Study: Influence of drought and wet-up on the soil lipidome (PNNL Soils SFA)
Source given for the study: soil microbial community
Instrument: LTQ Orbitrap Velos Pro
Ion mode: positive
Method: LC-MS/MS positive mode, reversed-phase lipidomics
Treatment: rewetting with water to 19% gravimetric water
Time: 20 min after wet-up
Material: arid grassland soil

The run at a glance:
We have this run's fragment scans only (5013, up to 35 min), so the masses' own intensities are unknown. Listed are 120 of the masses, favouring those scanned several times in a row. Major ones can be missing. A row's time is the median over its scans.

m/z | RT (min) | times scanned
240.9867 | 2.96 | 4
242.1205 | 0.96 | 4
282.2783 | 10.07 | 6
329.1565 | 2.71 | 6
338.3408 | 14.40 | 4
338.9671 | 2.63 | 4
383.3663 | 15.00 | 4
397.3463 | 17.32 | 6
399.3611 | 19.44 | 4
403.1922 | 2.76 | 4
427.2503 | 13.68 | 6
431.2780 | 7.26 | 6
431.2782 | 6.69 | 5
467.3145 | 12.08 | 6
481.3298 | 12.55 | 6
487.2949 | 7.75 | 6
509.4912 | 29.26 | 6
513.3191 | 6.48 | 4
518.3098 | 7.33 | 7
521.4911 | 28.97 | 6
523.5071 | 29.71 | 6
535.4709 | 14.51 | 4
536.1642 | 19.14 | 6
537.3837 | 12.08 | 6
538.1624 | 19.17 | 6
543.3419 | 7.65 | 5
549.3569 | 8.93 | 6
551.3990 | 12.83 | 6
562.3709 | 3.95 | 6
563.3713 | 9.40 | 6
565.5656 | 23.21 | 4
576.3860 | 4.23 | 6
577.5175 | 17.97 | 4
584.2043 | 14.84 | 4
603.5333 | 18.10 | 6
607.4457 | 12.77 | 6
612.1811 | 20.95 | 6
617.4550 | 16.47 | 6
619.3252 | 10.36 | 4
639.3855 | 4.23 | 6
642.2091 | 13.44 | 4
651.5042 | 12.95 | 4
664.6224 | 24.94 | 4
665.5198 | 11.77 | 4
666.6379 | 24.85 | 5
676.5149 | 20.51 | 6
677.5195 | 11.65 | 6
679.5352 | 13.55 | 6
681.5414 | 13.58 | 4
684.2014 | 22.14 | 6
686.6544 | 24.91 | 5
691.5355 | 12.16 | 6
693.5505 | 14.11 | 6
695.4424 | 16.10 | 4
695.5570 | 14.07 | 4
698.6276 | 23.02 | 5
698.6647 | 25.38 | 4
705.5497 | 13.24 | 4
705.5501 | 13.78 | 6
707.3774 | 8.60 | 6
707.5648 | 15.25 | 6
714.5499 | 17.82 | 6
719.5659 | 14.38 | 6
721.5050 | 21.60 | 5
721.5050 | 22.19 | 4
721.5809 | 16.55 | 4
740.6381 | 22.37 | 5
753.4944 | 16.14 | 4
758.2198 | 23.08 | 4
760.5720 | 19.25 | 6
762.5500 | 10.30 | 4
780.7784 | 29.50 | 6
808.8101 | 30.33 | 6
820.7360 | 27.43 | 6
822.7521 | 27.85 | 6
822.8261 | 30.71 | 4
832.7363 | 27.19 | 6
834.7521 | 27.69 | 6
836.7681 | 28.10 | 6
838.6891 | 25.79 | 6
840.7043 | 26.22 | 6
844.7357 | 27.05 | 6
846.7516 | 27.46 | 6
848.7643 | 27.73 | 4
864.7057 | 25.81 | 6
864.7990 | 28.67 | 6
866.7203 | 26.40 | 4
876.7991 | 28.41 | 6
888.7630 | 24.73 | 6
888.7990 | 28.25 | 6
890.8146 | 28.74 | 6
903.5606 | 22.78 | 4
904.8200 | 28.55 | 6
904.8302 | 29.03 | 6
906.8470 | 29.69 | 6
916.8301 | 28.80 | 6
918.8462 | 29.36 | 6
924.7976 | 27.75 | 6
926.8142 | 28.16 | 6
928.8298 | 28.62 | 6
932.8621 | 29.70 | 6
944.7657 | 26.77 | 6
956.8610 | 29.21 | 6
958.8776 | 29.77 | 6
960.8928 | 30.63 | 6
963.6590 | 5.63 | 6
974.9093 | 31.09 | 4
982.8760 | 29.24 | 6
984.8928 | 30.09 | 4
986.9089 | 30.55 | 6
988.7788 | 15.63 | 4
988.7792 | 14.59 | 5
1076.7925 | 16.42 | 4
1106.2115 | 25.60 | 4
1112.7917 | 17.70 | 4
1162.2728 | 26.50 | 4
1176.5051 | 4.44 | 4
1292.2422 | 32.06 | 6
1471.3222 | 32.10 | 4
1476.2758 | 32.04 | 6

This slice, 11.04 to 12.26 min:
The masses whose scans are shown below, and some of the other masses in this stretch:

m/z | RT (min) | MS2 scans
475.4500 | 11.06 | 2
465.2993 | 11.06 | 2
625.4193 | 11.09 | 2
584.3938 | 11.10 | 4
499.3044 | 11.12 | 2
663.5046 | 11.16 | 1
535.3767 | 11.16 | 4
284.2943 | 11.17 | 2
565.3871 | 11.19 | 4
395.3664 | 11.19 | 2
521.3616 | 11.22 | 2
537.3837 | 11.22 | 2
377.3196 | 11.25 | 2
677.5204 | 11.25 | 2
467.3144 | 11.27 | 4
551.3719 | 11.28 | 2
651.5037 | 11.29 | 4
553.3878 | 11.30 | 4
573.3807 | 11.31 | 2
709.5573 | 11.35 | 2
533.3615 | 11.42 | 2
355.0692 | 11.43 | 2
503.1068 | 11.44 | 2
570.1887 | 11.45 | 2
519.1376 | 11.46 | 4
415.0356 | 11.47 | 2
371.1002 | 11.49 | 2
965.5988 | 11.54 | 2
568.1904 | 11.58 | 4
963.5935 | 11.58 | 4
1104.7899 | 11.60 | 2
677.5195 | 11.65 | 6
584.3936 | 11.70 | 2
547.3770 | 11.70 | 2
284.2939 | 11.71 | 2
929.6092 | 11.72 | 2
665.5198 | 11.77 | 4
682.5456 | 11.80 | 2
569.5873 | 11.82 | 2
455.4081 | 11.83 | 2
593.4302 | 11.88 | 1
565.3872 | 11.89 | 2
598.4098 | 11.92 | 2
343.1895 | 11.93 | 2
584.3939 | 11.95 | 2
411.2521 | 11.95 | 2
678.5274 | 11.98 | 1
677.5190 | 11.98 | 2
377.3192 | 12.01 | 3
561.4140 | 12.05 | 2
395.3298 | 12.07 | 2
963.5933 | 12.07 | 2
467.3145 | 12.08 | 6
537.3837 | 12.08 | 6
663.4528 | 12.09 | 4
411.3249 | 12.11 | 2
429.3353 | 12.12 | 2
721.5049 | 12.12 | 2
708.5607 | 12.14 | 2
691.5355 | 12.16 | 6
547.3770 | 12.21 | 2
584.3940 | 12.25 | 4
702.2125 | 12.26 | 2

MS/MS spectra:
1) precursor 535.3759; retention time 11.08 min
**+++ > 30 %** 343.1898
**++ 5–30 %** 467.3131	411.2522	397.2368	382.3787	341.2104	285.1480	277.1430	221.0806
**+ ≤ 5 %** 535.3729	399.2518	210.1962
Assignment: Tentative composition C35H51O4+.
Peak formulas, by exact mass:
  m/z 221.0806 C12H13O4+
  m/z 277.1430 C16H21O4+
  m/z 285.1480 C18H21O3+
  m/z 341.2104 C22H29O3+
  m/z 343.1898 C21H27O4+
  m/z 397.2368 C25H33O4+
  m/z 399.2518 C25H35O4+
  m/z 411.2522 C26H35O4+
  m/z 467.3131 C30H43O4+
  m/z 535.3729 precursor

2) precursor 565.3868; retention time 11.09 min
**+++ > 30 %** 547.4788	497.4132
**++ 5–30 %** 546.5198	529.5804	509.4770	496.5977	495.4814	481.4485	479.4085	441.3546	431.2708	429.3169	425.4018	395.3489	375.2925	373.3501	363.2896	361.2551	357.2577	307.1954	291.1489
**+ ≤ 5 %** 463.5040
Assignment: Tentative composition C36H53O5+. A better scan would help confirm this. Some main peaks are unassigned, so the spectrum may be mixed.

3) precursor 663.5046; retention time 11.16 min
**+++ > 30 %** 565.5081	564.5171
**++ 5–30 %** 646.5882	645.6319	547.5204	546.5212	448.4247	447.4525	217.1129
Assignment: Reads as inorganic or metal-containing ion.

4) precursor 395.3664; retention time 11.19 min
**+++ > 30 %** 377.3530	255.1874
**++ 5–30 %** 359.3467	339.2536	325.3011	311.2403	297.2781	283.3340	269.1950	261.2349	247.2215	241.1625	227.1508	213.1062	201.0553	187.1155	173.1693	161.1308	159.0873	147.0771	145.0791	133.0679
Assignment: Tentative composition C29H47+. A better scan would help confirm this. Some main peaks are unassigned, so the spectrum may be mixed.

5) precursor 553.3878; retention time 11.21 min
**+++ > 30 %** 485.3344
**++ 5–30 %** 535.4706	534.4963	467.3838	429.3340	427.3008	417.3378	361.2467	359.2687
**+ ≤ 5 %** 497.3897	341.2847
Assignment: Ion formula C35H53O5+; adduct and structure open. A better scan would help confirm this. Some main peaks are unassigned, so the spectrum may be mixed.

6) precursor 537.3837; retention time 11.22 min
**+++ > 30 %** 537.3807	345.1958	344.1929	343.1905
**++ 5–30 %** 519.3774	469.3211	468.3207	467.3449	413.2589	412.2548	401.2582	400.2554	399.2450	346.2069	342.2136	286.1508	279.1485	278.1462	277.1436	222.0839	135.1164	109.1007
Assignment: Tentative composition C35H51O4+. The selected precursor is its M+2 isotope peak.

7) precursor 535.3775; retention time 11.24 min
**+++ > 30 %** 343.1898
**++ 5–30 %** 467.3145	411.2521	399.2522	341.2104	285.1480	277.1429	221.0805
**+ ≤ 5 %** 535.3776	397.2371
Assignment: Tentative composition C35H51O4+.
Peak formulas, by exact mass:
  m/z 221.0805 C12H13O4+
  m/z 277.1429 C16H21O4+
  m/z 285.1480 C18H21O3+
  m/z 341.2104 C22H29O3+
  m/z 343.1898 C21H27O4+
  m/z 397.2371 C25H33O4+
  m/z 399.2522 C25H35O4+
  m/z 411.2521 C26H35O4+
  m/z 467.3145 C30H43O4+
  m/z 535.3776 precursor

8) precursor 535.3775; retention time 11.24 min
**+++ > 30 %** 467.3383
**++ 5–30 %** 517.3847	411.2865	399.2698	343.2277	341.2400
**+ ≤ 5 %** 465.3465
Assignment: Tentative composition C35H51O4+. A better scan would help confirm this. Some main peaks are unassigned, so the spectrum may be mixed.

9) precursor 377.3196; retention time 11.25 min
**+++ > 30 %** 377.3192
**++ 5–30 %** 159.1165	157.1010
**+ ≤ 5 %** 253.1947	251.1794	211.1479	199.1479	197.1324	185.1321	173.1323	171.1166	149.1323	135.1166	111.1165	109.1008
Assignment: Tentative composition C28H41+.
Peak formulas, by exact mass:
  m/z 109.1008 C8H13+
  m/z 111.1165 C8H15+
  m/z 135.1166 C10H15+
  m/z 149.1323 C11H17+
  m/z 157.1010 C12H13+
  m/z 159.1165 C12H15+
  m/z 171.1166 C13H15+
  m/z 173.1323 C13H17+
  m/z 185.1321 C14H17+
  m/z 197.1324 C15H17+
  m/z 199.1479 C15H19+
  m/z 211.1479 C16H19+
  m/z 251.1794 C19H23+
  m/z 253.1947 C19H25+
  m/z 377.3192 precursor

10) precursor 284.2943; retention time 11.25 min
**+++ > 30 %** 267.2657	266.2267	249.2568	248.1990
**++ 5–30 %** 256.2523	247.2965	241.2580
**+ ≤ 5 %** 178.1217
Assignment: Tentative composition C18H38NO+. Some main peaks are unassigned, so the spectrum may be mixed.

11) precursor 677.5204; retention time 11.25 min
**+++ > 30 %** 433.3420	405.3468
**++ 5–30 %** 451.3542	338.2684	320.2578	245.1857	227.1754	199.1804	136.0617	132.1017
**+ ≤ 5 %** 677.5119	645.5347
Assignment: Low-mass fragments fit 132.1017 C6H14NO2+. Formula candidates: C36H74N2O7P+, score 0.30.

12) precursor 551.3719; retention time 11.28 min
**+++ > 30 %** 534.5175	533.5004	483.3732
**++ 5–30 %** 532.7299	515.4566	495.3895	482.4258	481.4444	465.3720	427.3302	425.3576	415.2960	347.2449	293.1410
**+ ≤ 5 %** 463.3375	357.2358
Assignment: Ion formula C35H51O5+; adduct and structure open. A better scan would help confirm this. Some main peaks are unassigned, so the spectrum may be mixed.

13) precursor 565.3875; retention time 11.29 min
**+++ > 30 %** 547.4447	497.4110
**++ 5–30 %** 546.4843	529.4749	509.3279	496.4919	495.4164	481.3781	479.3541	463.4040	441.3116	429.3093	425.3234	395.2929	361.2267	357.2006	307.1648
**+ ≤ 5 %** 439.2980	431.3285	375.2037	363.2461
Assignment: Tentative composition C36H53O5+. A better scan would help confirm this. Some main peaks are unassigned, so the spectrum may be mixed.

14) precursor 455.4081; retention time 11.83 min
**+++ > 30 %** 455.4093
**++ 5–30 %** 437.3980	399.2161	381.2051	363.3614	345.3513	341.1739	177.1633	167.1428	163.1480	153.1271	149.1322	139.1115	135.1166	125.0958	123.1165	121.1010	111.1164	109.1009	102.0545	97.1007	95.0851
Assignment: Ion C28H55O4+, likely [M+H]+ of C28H54O4; structure open.
Peak formulas, by exact mass:
  m/z 95.0851 C7H11+
  m/z 97.1007 C7H13+
  m/z 109.1009 C8H13+
  m/z 111.1164 C8H15+
  m/z 121.1010 C9H13+
  m/z 123.1165 C9H15+
  m/z 125.0958 C8H13O+
  m/z 135.1166 C10H15+
  m/z 139.1115 C9H15O+
  m/z 149.1322 C11H17+
  m/z 153.1271 C10H17O+
  m/z 163.1480 C12H19+
  m/z 167.1428 C11H19O+
  m/z 177.1633 C13H21+
  m/z 345.3513 C25H45+
  m/z 363.3614 C25H47O+
  m/z 437.3980 C28H53O3+
  m/z 455.4093 precursor

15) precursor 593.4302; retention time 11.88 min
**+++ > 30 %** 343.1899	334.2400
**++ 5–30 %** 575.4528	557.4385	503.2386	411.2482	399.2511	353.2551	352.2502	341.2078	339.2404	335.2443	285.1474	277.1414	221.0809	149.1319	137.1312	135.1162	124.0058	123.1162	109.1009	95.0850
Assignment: Low-mass fragments fit 149.1319 C11H17+, 135.1162 C10H15+, 123.1162 C9H15+, 109.1009 C8H13+, 95.0850 C7H11+.

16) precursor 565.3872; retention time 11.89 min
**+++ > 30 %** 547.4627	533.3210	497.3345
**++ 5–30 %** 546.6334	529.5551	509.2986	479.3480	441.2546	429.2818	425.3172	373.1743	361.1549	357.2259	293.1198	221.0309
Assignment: Ion formula C36H53O5+; adduct and structure open. A better scan would help confirm this. Some main peaks are unassigned, so the spectrum may be mixed.

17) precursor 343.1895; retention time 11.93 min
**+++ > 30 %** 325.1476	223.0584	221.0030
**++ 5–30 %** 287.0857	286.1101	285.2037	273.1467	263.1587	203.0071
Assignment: Ion formula C21H27O4+; adduct and structure open. A better scan would help confirm this. Some main peaks are unassigned, so the spectrum may be mixed.

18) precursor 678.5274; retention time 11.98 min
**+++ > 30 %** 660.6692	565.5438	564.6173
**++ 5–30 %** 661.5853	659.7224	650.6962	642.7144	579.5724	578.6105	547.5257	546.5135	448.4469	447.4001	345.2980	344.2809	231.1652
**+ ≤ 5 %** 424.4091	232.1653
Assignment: Reads as inorganic or metal-containing ion.

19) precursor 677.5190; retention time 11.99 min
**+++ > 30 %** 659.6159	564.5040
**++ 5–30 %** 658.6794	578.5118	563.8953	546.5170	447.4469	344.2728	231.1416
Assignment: Reads as inorganic or metal-containing ion.

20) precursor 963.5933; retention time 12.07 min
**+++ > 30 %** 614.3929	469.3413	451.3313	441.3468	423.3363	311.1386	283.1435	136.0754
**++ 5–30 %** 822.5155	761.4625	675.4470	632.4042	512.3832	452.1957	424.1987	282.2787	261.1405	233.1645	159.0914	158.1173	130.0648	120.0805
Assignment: Low-mass fragments fit 159.0914 C10H11N2+, 158.1173 C8H16NO2+, 136.0754 C8H10NO+, 130.0648 C9H8N+, 120.0805 C8H10N+.

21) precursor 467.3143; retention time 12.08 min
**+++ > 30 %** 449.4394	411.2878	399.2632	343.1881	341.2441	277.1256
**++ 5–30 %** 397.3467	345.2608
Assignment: Tentative composition C30H43O4+. A better scan would help confirm this.

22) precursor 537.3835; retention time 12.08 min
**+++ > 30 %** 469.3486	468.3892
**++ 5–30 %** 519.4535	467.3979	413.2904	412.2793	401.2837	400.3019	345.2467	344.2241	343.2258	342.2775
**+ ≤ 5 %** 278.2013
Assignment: Tentative composition C35H51O4+. The selected precursor is its M+2 isotope peak.

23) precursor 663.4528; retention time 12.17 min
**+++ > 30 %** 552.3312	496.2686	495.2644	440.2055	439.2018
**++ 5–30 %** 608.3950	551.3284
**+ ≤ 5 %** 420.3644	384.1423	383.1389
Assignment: Ion formula C42H64O4P+; adduct and structure open.

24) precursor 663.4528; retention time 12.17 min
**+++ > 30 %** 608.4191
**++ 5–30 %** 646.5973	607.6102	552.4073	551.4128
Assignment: Ion formula C42H64O4P+; adduct and structure open. A better scan would help confirm this.

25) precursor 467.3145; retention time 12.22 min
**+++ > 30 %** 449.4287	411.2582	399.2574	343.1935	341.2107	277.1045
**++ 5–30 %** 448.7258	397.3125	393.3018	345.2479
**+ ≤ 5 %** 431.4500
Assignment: Tentative composition C30H43O4+. A better scan would help confirm this. Some main peaks are unassigned, so the spectrum may be mixed.

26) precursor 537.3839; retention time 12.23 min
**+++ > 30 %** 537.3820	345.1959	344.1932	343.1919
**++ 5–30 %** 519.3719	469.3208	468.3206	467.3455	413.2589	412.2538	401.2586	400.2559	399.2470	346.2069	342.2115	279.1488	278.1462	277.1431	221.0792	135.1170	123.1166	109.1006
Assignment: Tentative composition C35H51O4+. The selected precursor is its M+2 isotope peak.

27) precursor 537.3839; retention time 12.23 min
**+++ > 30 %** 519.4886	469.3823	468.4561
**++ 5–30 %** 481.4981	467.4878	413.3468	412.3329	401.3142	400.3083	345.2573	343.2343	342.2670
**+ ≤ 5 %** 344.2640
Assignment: Tentative composition C35H51O4+. The selected precursor is its M+2 isotope peak.

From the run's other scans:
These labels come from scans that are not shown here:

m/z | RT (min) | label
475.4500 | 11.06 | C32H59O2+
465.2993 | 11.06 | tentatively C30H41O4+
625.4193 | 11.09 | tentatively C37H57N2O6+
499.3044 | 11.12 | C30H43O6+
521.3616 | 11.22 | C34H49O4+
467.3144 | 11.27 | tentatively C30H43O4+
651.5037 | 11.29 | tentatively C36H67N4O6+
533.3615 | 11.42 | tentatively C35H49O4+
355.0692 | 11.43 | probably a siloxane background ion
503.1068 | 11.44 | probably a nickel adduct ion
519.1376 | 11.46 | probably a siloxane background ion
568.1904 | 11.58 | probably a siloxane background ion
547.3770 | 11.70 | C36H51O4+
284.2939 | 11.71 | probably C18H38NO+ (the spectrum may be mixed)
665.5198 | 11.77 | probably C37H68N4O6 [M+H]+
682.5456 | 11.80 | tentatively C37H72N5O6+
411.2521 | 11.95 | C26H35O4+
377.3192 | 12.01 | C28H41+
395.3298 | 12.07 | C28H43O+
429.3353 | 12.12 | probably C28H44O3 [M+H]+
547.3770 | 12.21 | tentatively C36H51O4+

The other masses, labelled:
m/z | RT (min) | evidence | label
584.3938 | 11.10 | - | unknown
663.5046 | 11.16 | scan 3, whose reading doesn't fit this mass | unknown
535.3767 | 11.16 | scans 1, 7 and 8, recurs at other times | tentatively C35H51O4+ (perhaps background, or a peak's tail)
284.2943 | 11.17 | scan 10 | tentatively C18H38NO+ (the spectrum may be mixed)
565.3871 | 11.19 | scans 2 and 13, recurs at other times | tentatively C36H53O5+ (the spectrum may be mixed) (perhaps background, or a peak's tail)
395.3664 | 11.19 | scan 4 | tentatively C29H47+ (the spectrum may be mixed)
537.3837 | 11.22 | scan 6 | perhaps an isotope peak of C35H51O4+
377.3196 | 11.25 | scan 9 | tentatively C28H41+
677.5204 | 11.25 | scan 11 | unknown
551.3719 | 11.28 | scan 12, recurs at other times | probably C35H51O5+ (the spectrum may be mixed) (perhaps background, or a peak's tail)
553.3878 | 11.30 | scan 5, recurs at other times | probably C35H53O5+ (the spectrum may be mixed) (perhaps background, or a peak's tail)
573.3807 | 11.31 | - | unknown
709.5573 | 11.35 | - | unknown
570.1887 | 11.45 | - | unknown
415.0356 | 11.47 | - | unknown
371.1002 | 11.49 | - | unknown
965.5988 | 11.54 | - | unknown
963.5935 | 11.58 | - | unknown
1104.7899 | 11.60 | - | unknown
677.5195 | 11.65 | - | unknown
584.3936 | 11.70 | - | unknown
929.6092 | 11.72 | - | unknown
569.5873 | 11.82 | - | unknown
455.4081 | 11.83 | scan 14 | probably C28H54O4 [M+H]+
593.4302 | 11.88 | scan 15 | unknown
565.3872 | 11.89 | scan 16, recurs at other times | probably C36H53O5+ (the spectrum may be mixed) (perhaps background, or a peak's tail)
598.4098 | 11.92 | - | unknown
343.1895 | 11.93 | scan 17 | probably C21H27O4+ (the spectrum may be mixed)
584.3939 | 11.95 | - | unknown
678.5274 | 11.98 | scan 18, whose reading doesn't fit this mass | unknown
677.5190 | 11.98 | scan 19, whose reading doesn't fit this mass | unknown
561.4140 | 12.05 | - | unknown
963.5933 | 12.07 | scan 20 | unknown
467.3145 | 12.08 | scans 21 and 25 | tentatively C30H43O4+
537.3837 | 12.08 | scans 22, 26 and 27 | perhaps an isotope peak of C35H51O4+
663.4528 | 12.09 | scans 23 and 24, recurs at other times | probably C42H64O4P+ (perhaps background, or a peak's tail)
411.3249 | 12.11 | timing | probably [M+H-H2O]+ of the molecule that gives 429.3353 (C28H44O3)
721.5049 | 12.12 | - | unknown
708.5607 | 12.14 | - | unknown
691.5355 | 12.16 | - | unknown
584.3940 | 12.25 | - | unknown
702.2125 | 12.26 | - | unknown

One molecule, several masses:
- At 12.12 min, 2 masses probably come from one molecule, C28H44O3: 429.3353 [M+H]+ and 411.3249 [M+H-H2O]+.